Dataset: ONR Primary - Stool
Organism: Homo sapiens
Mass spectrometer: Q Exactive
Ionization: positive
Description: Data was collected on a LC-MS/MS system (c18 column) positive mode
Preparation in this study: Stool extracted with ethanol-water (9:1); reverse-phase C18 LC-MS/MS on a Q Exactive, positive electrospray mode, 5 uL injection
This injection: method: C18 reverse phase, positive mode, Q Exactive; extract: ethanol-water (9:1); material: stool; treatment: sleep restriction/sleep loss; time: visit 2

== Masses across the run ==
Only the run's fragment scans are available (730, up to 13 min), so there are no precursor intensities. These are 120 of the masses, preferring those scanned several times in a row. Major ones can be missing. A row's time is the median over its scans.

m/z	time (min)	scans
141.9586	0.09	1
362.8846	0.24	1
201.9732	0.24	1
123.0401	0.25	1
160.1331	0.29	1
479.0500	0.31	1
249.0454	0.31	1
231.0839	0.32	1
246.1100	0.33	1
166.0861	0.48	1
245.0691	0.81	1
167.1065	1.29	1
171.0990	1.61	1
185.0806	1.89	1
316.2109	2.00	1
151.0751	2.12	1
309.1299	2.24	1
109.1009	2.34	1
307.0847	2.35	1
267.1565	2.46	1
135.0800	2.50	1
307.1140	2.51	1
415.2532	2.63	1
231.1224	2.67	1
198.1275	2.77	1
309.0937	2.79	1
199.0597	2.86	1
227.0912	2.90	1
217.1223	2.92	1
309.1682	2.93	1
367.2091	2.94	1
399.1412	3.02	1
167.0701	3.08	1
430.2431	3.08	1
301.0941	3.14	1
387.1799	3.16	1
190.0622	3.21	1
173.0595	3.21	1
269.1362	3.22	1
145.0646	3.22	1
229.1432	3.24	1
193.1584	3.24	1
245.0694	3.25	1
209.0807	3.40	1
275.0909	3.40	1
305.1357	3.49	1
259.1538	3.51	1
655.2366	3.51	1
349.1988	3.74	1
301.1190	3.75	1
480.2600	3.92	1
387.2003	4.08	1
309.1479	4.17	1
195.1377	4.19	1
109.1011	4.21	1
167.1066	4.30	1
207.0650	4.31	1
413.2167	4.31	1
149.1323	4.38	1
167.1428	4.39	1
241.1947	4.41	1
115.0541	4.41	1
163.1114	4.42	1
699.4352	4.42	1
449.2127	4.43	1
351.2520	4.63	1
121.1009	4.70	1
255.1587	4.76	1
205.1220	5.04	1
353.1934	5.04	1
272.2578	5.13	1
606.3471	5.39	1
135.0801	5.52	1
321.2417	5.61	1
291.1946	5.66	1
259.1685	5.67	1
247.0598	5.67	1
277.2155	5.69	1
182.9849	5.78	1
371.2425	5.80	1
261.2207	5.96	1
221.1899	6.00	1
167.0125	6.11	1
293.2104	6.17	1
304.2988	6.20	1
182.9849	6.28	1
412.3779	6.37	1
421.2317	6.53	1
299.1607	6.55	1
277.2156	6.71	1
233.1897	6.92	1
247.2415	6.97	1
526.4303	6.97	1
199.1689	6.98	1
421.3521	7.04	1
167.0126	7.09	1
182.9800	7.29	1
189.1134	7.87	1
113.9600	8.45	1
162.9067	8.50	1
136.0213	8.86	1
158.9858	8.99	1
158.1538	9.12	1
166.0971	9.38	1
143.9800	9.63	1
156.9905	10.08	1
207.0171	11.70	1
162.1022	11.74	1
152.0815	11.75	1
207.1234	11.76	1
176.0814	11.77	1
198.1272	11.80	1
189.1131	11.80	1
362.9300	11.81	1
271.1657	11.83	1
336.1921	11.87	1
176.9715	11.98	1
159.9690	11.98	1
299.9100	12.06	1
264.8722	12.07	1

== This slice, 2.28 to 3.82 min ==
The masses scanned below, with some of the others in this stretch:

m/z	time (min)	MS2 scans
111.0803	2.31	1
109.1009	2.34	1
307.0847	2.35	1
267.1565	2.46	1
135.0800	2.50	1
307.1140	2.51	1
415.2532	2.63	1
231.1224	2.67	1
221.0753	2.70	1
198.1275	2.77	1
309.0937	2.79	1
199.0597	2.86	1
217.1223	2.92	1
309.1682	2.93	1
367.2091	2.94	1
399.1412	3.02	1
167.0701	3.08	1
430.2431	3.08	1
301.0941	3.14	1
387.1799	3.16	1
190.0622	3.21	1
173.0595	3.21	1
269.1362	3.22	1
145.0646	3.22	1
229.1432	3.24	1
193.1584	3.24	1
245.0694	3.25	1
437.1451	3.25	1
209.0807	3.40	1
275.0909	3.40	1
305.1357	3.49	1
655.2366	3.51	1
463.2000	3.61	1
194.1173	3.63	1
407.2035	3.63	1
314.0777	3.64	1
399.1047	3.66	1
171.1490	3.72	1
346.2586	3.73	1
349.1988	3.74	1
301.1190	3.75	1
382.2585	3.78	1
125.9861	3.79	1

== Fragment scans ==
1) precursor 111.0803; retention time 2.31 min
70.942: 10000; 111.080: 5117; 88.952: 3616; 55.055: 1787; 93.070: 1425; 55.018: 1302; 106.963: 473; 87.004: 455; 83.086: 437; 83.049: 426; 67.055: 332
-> Composition C7H11O+; not identified further. Some main peaks are unassigned, so the spectrum may be mixed.

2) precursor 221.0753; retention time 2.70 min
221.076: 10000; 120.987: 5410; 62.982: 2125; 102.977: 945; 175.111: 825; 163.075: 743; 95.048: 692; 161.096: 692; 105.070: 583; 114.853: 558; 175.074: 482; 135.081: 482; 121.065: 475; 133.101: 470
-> By mass alone: 135.081 C9H11O+, 133.101 C10H13+, 121.065 C8H9O+, 105.070 C8H9+.

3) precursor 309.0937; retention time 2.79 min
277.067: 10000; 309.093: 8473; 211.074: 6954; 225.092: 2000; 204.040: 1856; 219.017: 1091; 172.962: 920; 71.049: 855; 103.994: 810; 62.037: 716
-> Ion formula probably C13H18NaO7+. A better scan would help confirm this. Estimated probability 0.69.
Annotated peaks: 71.049 C4H7O+; 204.040 C9H9NaO4+•; 277.067 C12H14NaO6+; 309.093 precursor

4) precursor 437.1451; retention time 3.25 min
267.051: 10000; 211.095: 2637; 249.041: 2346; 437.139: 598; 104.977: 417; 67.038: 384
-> Candidate ion formulas, none certain: C22H21N4O6+ 0.33.

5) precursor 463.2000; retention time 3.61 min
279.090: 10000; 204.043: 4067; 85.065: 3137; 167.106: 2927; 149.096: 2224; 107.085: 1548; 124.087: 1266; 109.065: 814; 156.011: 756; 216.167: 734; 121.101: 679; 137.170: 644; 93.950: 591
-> Ion C22H31N4O5S+, likely [M+H]+ of C22H30N4O5S; structure open. Estimated probability 0.72. Class: Benzene and substituted derivatives.
Annotated peaks: 85.065 C5H9O+; 107.085 C8H11+; 109.065 C7H9O+; 121.101 C9H13+; 124.087 C6H10N3+; 149.096 C10H13O+; 156.011 C6H6NO2S+; 167.106 C10H15O2+; 279.090 C12H15N4O2S+

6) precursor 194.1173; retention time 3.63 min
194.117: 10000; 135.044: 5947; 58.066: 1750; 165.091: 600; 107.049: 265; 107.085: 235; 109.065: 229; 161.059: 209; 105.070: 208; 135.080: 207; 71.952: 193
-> Ion C11H16NO2+, likely [M]+ of C11H16NO2; structure open. Estimated probability 0.85.
Chance of each structure for C11H16NO2 [M]+: 52% (4-carboxyphenyl)methyl-trimethylazanium, C[N+](C)(C)Cc1ccc(C(=O)O)cc1; 6% (3-carboxyphenyl)methyl-trimethylazanium, C[N+](C)(C)Cc1cccc(C(=O)O)c1; 42% not listed
Annotated peaks: 58.066 C3H8N+; 107.049 C7H7O+; 135.044 C8H7O2+; 165.091 C10H13O2+; 194.117 precursor

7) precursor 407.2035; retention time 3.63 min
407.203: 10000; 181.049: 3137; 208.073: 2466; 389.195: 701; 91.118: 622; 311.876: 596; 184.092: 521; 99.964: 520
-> Ion C20H32NaO7+, likely [M+Na]+ of C20H32O7; structure open. A better scan would help confirm this. Estimated probability 0.75.
Annotated peaks: 181.049 C9H9O4+; 208.073 C11H12O4+•; 389.195 C20H30NaO6+; 407.203 precursor

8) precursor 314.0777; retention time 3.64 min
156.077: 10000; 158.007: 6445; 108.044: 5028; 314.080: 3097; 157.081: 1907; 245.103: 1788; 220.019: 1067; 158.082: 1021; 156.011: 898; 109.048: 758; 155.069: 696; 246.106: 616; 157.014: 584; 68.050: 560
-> By mass alone: 158.082 C7H12NO3+, 156.077 C6H10N3O2+, 108.044 C6H6NO+, 68.050 C4H6N+.

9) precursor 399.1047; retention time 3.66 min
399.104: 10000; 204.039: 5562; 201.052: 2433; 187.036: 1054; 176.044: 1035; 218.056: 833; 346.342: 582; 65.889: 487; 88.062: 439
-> Ion C19H20NaO8+, likely [M+Na]+ of C19H20O8; structure open. Estimated probability 0.89.
Chance of each structure for C19H20O8 [M+Na]+: 7% COc1cc(C(=O)COc2c(OC)cc(C=O)cc2OC)cc(OC)c1O (in silico); 6% COc1cc(C(=O)C(CO)Oc2c(OC)cc(C=O)cc2OC)ccc1O (in silico); 87% not listed
Annotated peaks: 176.044 C8H9NaO3+•; 187.036 C9H8NaO3+; 201.052 C10H10NaO3+; 204.039 C9H9NaO4+•; 218.056 C12H10O4+•; 399.104 precursor

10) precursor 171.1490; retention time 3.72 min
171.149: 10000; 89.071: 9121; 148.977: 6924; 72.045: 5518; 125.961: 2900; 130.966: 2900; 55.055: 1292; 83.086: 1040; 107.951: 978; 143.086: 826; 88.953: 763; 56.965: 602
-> [M+H]+ of C9H18N2O; best candidate, uncertain: 3-Cyclohexyl-1,1-dimethylurea, CN(C)C(=O)NC1CCCCC1. Estimated probability 0.59.
Chance of each structure for C9H18N2O [M+H]+: 59% 3-Cyclohexyl-1,1-dimethylurea, CN(C)C(=O)NC1CCCCC1; 41% not listed
Annotated peaks: 55.055 C4H7+; 72.045 C3H6NO+; 83.086 C6H11+; 89.071 C3H9N2O+; 171.149 precursor

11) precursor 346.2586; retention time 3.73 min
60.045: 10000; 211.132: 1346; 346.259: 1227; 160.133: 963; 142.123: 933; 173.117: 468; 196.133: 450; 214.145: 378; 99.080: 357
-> Ion formula probably C18H36NO5+. A better scan would help confirm this. Estimated probability 0.81.
Annotated peaks: 60.045 C2H6NO+; 142.123 C8H16NO+; 160.133 C8H18NO2+; 173.117 C9H17O3+; 346.259 precursor

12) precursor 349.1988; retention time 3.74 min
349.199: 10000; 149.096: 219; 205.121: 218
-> Ion formula probably C20H29O5+. A better scan would help confirm this. Estimated probability 0.77.
Annotated peaks: 149.096 C10H13O+; 205.121 C13H17O2+; 349.199 precursor

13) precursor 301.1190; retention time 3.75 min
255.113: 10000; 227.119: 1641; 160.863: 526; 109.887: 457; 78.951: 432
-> Ion C16H17N2O4+, likely [M+H]+ of C16H16N2O4; structure open. A better scan would help confirm this. Estimated probability 0.72.
Chance of each structure for C16H16N2O4 [M+H]+: 20% COc1ncccc1C(=O)NC(Cc1ccccc1)C(=O)O; 80% not listed
Annotated peaks: 255.113 C15H15N2O2+

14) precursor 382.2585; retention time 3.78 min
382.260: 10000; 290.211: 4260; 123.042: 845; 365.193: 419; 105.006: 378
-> Ion formula probably C21H36NO5+. A better scan would help confirm this. Estimated probability 0.81.
Chance of each structure for C21H35NO5 [M+H]+: 25% 2,3-dihydroxypropyl 4-(11-hydroxyundecylamino)benzoate, O=C(OCC(O)CO)c1ccc(NCCCCCCCCCCCO)cc1; 75% not listed
Annotated peaks: 290.211 C18H28NO2+; 382.260 precursor

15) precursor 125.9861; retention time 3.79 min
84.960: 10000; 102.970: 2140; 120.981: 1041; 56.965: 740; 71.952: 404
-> Probably not a sample metabolite as such: calcium adduct ion, CaC3H4NO2+. Estimated probability 0.65.

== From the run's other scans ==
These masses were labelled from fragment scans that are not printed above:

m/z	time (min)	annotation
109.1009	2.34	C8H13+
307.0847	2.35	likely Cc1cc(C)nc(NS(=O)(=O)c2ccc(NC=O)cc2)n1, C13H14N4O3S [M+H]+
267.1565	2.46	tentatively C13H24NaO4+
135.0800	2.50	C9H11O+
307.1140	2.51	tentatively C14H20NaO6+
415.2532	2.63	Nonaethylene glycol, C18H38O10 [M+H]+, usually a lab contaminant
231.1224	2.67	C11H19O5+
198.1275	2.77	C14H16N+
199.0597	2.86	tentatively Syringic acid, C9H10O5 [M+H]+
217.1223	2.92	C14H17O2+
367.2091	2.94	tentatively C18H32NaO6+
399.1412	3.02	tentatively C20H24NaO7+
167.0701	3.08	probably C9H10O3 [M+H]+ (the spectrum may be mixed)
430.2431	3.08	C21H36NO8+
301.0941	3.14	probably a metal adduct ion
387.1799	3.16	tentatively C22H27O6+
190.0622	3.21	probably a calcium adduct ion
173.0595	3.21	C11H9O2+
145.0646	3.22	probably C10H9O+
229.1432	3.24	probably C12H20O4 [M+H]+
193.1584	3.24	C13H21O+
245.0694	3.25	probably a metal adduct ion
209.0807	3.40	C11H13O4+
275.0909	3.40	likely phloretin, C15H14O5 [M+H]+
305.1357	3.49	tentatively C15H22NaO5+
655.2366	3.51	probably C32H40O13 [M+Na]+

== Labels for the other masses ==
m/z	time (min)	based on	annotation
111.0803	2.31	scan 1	probably C7H11O+ (the spectrum may be mixed)
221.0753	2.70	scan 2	no label
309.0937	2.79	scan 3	tentatively C13H18NaO7+
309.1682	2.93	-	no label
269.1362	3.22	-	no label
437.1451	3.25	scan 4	no label
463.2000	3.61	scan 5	probably C22H30N4O5S [M+H]+
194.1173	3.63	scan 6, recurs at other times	probably C11H16NO2 [M]+ (perhaps background, or a peak's tail)
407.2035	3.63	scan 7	probably C20H32O7 [M+Na]+
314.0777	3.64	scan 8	no label
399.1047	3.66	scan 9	probably C19H20O8 [M+Na]+
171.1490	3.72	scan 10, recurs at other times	tentatively 3-Cyclohexyl-1,1-dimethylurea, C9H18N2O [M+H]+ (perhaps background, or a peak's tail)
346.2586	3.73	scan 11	tentatively C18H36NO5+
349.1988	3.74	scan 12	tentatively C20H29O5+
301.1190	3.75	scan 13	probably C16H16N2O4 [M+H]+
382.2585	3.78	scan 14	tentatively C21H36NO5+
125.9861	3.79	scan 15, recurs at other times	probably a calcium adduct ion (perhaps background, or a peak's tail)